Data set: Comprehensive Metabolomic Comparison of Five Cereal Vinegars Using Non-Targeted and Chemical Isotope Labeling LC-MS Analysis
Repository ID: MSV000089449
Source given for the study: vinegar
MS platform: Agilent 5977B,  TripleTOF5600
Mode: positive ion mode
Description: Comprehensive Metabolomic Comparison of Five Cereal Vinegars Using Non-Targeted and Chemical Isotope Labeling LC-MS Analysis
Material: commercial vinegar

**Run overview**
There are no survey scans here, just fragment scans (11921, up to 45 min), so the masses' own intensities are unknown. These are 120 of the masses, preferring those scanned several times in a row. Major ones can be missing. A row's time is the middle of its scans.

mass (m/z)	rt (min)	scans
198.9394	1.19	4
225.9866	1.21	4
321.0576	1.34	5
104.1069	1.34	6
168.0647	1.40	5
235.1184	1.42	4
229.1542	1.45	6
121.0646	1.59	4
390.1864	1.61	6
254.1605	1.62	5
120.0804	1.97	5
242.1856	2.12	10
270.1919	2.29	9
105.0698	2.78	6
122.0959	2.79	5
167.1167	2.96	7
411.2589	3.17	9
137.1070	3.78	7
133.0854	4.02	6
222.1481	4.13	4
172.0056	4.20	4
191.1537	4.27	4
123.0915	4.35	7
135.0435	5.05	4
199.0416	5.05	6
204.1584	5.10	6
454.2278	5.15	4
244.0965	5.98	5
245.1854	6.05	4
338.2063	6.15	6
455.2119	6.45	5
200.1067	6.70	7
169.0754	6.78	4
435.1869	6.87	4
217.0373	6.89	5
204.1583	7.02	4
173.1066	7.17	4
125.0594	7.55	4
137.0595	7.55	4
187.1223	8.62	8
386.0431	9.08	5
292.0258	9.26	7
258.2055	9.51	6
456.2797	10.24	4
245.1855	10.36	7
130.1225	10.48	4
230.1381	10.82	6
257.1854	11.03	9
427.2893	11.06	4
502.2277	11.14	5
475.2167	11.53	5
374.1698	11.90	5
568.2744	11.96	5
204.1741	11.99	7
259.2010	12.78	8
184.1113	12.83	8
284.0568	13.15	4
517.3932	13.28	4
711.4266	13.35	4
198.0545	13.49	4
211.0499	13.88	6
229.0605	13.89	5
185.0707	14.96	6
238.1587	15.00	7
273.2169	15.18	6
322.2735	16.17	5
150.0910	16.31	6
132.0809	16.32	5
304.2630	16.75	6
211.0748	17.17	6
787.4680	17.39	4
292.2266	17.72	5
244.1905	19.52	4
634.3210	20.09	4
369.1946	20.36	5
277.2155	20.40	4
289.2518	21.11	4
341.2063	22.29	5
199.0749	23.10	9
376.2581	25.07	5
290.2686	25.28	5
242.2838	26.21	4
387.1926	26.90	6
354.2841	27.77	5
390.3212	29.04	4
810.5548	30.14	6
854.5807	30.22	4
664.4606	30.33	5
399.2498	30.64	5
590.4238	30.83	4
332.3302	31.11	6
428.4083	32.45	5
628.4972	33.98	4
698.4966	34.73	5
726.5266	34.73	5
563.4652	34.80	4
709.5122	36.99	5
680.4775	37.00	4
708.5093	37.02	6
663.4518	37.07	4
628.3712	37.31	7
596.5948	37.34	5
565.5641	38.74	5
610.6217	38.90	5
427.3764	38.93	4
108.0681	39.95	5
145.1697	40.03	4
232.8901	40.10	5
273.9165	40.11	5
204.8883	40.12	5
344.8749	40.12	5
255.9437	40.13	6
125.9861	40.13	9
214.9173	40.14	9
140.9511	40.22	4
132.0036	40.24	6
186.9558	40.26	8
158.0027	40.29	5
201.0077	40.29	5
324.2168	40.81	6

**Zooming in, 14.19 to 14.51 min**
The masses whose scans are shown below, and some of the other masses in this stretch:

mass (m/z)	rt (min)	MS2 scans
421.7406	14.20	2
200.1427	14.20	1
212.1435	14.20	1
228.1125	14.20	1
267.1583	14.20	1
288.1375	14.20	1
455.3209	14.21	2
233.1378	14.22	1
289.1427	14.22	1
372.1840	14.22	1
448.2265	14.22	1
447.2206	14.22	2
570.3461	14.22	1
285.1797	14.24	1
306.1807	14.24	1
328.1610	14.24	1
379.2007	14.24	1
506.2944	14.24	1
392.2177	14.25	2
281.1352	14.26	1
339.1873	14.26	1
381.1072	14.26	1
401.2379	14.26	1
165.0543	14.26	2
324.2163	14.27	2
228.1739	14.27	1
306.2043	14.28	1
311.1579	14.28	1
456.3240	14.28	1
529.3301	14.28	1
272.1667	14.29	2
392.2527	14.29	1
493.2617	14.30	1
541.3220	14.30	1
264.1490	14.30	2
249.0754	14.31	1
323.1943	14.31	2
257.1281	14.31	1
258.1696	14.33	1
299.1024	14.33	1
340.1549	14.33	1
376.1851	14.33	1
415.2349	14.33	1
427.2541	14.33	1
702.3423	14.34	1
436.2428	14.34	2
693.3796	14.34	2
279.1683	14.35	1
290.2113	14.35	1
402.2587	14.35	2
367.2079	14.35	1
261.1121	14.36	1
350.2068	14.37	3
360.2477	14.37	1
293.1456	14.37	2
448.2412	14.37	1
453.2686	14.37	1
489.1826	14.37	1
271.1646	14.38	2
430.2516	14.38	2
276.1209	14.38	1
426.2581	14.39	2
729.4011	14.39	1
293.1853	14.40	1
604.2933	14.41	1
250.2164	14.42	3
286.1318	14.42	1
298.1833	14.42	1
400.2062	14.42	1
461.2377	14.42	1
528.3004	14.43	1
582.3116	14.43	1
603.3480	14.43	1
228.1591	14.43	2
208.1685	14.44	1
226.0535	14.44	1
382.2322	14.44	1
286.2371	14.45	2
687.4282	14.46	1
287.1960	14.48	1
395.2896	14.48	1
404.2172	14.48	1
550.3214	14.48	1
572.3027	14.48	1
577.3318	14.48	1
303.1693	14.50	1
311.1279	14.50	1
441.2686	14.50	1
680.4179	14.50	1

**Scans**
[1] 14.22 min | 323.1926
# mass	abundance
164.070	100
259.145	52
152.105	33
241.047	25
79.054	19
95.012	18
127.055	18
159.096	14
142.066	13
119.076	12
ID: By mass alone: 79.054 C6H7+. Formula: undetermined. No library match.

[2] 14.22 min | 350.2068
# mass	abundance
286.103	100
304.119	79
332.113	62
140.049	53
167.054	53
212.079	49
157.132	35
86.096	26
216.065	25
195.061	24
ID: Ion formula probably C18H28N3O4+. This scan alone may not settle the call. Some main peaks are unassigned, so the spectrum may be mixed.

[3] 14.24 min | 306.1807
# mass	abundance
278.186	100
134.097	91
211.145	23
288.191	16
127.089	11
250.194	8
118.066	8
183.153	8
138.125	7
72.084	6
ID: Losses from the precursor: CO to 278.186. By mass alone: 134.097 C9H12N+, 118.066 C8H8N+. Ranked ion formulas (unconfirmed): C16H24N3O3+, score 0.48. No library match.

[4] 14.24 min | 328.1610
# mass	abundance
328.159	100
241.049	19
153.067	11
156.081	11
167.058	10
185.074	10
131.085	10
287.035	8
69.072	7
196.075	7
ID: By mass alone: 131.085 C10H11+. Formula: undetermined. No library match.

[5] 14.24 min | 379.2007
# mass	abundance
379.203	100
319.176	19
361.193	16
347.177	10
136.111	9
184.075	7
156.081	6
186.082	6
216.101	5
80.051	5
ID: Losses from the precursor: H2O to 361.193, CH4O to 347.177. By mass alone: 156.081 C11H10N+. Formula: undetermined. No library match.

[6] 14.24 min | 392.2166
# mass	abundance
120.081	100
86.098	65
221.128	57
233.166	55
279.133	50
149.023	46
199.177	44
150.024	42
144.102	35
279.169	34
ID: Ion formula probably C20H30N3O5+.
Peaks:
279.169 = C15H23N2O3+
279.133 = C14H19N2O4+
233.166 = C14H21N2O+
221.128 = C12H17N2O2+
149.023 = C8H5O3+
144.102 = C7H14NO2+
120.081 = C8H10N+
86.098 = C5H12N+

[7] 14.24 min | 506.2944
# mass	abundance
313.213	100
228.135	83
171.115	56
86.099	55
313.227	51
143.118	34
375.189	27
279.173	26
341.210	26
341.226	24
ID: Ion C25H40N5O6+, likely [M+H]+ of C25H39N5O6; structure open. This scan alone may not settle the call.
Peaks:
375.189 = C20H27N2O5+
341.210 = C22H29O3+
313.227 = C20H29N2O+
313.213 = C16H29N2O4+
228.135 = C10H18N3O3+
143.118 = C7H15N2O+

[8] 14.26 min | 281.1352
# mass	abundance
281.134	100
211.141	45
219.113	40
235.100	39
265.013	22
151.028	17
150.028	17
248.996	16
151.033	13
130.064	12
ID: Ion formula probably C13H22NaO5+. This ion alone may not settle the call. Some main peaks are unassigned, so the spectrum may be mixed.

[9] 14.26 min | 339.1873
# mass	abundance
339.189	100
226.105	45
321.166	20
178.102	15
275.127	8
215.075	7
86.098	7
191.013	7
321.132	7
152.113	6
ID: Ion C15H28N2NaO5+, likely [M+Na]+ of C15H28N2O5; structure open. Class: Carboxylic acids and derivatives. This ion alone may not settle the call.
Peaks:
339.189 = C15H28N2NaO5+ (precursor)
226.105 = C9H17NNaO4+

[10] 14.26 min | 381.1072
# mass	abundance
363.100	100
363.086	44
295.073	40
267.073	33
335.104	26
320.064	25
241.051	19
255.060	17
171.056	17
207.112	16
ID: Ion formula probably C20H17N2O6+.
Peaks:
363.100 = C20H15N2O5+ (loss of H2O)
335.104 = C19H15N2O4+ (loss of CH2O2)
295.073 = C16H11N2O4+ (loss of C4H6O2)
267.073 = C12H13NO6+•
255.060 = C10H11N2O6+
241.051 = C14H9O4+
171.056 = C10H7N2O+
Chance of each structure for C20H16N2O6 [M+H]+:
O=C1c2ccc(-c3ccc4c(c3)C(=O)N(CCO)C4=O)cc2C(=O)N1CCO: 0.10
other: 0.90

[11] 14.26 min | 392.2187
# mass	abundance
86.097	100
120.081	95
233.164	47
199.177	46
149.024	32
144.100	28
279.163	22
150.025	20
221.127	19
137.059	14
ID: Ion formula probably C20H30N3O5+. This scan alone may not settle the call.
Peaks:
279.163 = C19H21NO+•
233.164 = C14H21N2O+
149.024 = C8H5O3+
120.081 = C8H10N+
86.097 = C5H12N+

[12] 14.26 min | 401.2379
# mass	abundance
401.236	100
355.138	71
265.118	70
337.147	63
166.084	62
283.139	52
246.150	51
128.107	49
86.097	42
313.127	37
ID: By mass alone: 86.097 C5H12N+. Formula: undetermined. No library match.

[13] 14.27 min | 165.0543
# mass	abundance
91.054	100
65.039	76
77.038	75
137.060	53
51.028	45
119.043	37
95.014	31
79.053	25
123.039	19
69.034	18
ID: Ion formula C9H9O3+; adduct and structure open.
Peaks:
137.060 = C8H9O2+ (loss of CO)
95.014 = C5H3O2+ (loss of C4H6O)
91.054 = C7H7+ (loss of C2H2O3)
79.053 = C6H7+ (loss of C3H2O3)
77.038 = C6H5+ (loss of C3H4O3)
69.034 = C4H5O+ (loss of C5H4O2)
65.039 = C5H5+

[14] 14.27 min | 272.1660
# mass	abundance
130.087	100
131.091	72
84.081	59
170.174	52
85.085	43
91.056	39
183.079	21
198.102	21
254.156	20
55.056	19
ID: Losses from the precursor: H2O to 254.156. By mass alone: 84.081 C5H10N+. Formula: undetermined. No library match.

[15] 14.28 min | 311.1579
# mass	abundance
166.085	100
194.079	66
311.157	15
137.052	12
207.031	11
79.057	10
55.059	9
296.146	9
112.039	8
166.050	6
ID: Ion formula probably C15H23N2O5+. The call may need more than this one scan.
Peaks:
311.157 = C15H23N2O5+ (precursor)
166.085 = C9H12NO2+
166.050 = C8H8NO3+
112.039 = C5H6NO2+

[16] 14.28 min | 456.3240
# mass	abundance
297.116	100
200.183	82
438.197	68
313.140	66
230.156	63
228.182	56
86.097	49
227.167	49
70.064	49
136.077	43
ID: Ion formula probably C23H43N4O5+. The selected precursor is its M+1 isotope peak.

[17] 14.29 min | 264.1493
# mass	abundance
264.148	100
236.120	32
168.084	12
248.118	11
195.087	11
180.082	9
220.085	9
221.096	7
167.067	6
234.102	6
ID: Ion formula probably C17H18N3+. This scan alone may not settle the call.

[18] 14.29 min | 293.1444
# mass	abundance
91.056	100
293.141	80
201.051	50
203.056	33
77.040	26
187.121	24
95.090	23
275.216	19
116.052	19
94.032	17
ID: By mass alone: 77.040 C6H5+. Formula: undetermined. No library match.

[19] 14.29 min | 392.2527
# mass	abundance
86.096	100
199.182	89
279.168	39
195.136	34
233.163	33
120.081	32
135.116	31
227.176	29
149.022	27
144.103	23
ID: By mass alone: 144.103 C7H14NO2+, 135.116 C10H15+, 120.081 C8H10N+, 86.096 C5H12N+. Formula: undetermined. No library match.

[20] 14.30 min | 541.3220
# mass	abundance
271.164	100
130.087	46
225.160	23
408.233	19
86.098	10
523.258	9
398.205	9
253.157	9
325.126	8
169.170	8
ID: Possibly a dimer of the ion at 271.164. By mass alone: 169.170 C10H21N2+, 130.087 C6H12NO2+, 86.098 C5H12N+. Formula: undetermined. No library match.

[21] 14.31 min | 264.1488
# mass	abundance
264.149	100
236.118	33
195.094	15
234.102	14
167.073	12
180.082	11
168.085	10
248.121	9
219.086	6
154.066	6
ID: Ion formula probably C17H18N3+. This scan alone may not settle the call.
Peaks:
264.149 = C17H18N3+ (precursor)
236.118 = C15H14N3+ (loss of C2H4)
234.102 = C15H12N3+ (loss of C2H6)
180.082 = C13H10N+ (loss of C4H8N2)
167.073 = C12H9N+•
154.066 = C11H8N+

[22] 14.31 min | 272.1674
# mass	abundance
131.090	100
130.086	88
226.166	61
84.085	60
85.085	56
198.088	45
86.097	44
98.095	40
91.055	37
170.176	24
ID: Ion formula probably C14H26NO2S+. Some main peaks are unassigned, so the spectrum may be mixed.

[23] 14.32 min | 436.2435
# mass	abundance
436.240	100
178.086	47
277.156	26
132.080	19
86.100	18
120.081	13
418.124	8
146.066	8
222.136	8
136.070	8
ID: By mass alone: 132.080 C9H10N+, 120.081 C8H10N+. Formula: undetermined. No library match.

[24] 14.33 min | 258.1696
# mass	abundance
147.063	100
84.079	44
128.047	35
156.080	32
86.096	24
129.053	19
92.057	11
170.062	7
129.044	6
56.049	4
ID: By mass alone: 129.044 C8H5N2+, 86.096 C5H12N+. Formula: undetermined. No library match.

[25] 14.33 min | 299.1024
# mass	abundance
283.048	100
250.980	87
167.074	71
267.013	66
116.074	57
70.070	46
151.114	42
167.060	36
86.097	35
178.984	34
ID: Losses from the precursor: C5H8O4 to 167.060. By mass alone: 86.097 C5H12N+. Formula: undetermined. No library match.

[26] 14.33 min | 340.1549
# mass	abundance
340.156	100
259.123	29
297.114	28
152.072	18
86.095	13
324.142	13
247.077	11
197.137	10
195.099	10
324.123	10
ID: By mass alone: 86.095 C5H12N+. Formula: undetermined. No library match.

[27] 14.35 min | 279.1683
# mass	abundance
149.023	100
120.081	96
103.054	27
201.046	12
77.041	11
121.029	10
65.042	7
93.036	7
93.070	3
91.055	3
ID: Ion C15H23N2O3+, likely [M+H]+ of C15H22N2O3; structure open. Class: Carboxylic acids and derivatives.
Peaks:
149.023 = C8H5O3+
121.029 = C7H5O2+
120.081 = C8H10N+
103.054 = C8H7+
Chance of each structure for C15H22N2O3 [M+H]+:
H-Leu-Phe-OH, CC(C)CC(N)C(=O)NC(Cc1ccccc1)C(=O)O: 0.05
H-Phe-Leu-OH, CC(C)CC(NC(=O)C(N)Cc1ccccc1)C(=O)O: 0.05
other: 0.90

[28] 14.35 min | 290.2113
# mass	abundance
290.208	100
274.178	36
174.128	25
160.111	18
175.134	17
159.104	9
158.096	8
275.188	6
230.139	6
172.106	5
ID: By mass alone: 174.128 C12H16N+, 158.096 C11H12N+. Formula: undetermined. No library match.

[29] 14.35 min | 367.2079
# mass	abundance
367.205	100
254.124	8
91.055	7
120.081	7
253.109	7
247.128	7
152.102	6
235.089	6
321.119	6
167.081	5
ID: By mass alone: 120.081 C8H10N+, 91.055 C7H7+. Formula: undetermined. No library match.

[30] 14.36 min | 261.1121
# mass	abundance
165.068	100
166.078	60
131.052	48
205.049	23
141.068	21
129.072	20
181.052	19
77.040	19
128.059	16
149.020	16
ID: Ion formula probably C15H17O4+. Some main peaks are unassigned, so the spectrum may be mixed.

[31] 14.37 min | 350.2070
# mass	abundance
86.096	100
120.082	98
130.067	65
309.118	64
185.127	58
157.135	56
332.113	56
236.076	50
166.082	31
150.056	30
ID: Ion C18H28N3O4+, likely [M+H]+ of C18H27N3O4; structure open.

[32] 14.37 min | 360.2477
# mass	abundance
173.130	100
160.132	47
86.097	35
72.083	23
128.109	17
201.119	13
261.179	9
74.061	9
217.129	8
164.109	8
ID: By mass alone: 86.097 C5H12N+. Formula: undetermined. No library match.

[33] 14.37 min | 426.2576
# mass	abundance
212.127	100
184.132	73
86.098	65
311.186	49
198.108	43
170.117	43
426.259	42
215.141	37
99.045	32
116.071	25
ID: By mass alone: 116.071 C5H10NO2+, 99.045 C5H7O2+. Formula: undetermined. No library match.

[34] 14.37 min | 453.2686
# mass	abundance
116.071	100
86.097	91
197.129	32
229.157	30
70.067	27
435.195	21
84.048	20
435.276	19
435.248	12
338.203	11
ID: Ion C22H37N4O6+, likely [M+H]+ of C22H36N4O6; structure open.
Peaks:
229.157 = C14H19N3+•
197.129 = C10H17N2O2+
116.071 = C5H10NO2+
86.097 = C5H12N+

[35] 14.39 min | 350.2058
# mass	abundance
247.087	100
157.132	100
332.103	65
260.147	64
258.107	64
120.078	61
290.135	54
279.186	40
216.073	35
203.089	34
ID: Ion formula probably C18H28N3O4+. This scan alone may not settle the call.

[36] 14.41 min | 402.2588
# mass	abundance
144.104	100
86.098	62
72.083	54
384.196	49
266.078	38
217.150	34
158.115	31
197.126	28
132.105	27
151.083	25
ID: Formula: undetermined. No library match.

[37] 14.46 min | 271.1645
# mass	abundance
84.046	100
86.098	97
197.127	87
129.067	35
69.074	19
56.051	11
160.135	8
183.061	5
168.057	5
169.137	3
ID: Ion formula probably C13H23N2O4+. This scan alone may not settle the call. Some main peaks are unassigned, so the spectrum may be mixed.

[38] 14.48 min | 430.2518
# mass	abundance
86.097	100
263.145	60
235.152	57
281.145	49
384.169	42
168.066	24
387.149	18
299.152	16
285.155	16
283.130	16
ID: By mass alone: 168.066 C8H10NO3+, 86.097 C5H12N+. Formula: undetermined. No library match.

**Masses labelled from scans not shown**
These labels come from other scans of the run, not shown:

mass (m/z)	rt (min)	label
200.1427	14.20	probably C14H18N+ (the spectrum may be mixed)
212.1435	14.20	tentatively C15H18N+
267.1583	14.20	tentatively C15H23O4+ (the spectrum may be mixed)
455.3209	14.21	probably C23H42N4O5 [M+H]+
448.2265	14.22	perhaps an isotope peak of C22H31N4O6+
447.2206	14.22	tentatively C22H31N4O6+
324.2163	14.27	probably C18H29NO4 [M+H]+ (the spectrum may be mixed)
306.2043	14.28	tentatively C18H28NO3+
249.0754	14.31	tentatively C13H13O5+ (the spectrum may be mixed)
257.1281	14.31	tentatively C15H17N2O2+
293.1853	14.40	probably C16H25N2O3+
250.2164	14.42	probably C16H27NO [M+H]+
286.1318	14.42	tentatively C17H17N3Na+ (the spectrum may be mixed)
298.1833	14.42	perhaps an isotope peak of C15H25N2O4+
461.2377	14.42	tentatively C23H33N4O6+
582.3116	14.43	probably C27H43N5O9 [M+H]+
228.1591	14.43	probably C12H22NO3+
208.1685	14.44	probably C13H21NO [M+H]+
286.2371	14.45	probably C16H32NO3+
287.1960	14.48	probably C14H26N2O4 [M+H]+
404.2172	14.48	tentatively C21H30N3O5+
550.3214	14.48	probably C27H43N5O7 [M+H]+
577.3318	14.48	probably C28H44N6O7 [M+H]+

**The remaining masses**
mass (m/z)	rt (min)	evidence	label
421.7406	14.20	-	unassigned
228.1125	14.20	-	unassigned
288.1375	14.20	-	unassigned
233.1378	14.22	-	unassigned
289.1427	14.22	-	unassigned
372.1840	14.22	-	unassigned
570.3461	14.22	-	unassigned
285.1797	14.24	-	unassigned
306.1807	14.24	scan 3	unassigned
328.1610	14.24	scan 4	unassigned
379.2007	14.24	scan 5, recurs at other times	unassigned (perhaps background, or a peak's tail)
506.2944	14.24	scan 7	probably C25H39N5O6 [M+H]+
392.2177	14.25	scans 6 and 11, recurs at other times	tentatively C20H30N3O5+ (perhaps background, or a peak's tail)
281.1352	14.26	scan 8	tentatively C13H22NaO5+ (the spectrum may be mixed)
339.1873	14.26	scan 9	probably C15H28N2O5 [M+Na]+
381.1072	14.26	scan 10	tentatively C20H17N2O6+
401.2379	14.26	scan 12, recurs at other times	unassigned (perhaps background, or a peak's tail)
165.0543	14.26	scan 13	C9H9O3+
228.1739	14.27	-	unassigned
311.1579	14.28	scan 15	tentatively C15H23N2O5+
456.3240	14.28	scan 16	perhaps an isotope peak of C23H43N4O5+
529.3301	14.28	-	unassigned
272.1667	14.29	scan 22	tentatively C14H26NO2S+ (the spectrum may be mixed)
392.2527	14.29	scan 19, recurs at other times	unassigned (perhaps background, or a peak's tail)
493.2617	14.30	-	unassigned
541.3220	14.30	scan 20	unassigned
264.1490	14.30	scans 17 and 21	tentatively C17H18N3+
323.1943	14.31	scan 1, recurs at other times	unassigned (perhaps background, or a peak's tail)
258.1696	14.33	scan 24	unassigned
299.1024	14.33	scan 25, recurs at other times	unassigned (perhaps background, or a peak's tail)
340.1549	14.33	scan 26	unassigned
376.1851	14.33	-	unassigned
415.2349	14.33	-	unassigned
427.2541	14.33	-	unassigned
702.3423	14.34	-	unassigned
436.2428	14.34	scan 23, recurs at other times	unassigned (perhaps background, or a peak's tail)
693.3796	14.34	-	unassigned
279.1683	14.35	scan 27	probably C15H22N2O3 [M+H]+
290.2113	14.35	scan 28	unassigned
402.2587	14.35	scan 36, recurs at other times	unassigned (perhaps background, or a peak's tail)
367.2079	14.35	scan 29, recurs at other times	unassigned (perhaps background, or a peak's tail)
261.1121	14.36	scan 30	tentatively C15H17O4+ (the spectrum may be mixed)
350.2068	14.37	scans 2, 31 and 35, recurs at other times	probably C18H27N3O4 [M+H]+ (perhaps background, or a peak's tail)
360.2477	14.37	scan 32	unassigned
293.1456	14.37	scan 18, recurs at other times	unassigned (perhaps background, or a peak's tail)
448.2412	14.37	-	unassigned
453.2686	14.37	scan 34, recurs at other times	probably C22H36N4O6 [M+H]+ (perhaps background, or a peak's tail)
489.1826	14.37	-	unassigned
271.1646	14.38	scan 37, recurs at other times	tentatively C13H23N2O4+ (the spectrum may be mixed) (perhaps background, or a peak's tail)
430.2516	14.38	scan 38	unassigned
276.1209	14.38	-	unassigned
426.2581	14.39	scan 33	unassigned
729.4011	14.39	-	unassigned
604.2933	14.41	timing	probably [M+Na]+ of the molecule that gives 582.3116 (C27H43N5O9)
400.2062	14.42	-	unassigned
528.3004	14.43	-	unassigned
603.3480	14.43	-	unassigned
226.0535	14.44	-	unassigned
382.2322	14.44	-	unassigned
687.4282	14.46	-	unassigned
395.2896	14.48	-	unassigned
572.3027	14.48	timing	probably [M+Na]+ of the molecule that gives 550.3214 (C27H43N5O7)
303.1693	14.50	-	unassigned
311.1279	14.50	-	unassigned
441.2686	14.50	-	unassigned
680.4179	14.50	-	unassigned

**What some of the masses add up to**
- At 14.43 min, 2 masses probably come from one molecule, C27H43N5O9: 582.3116 [M+H]+ and 604.2933 [M+Na]+.
- At 14.48 min, 2 masses probably come from one molecule, C27H43N5O7: 550.3214 [M+H]+ and 572.3027 [M+Na]+.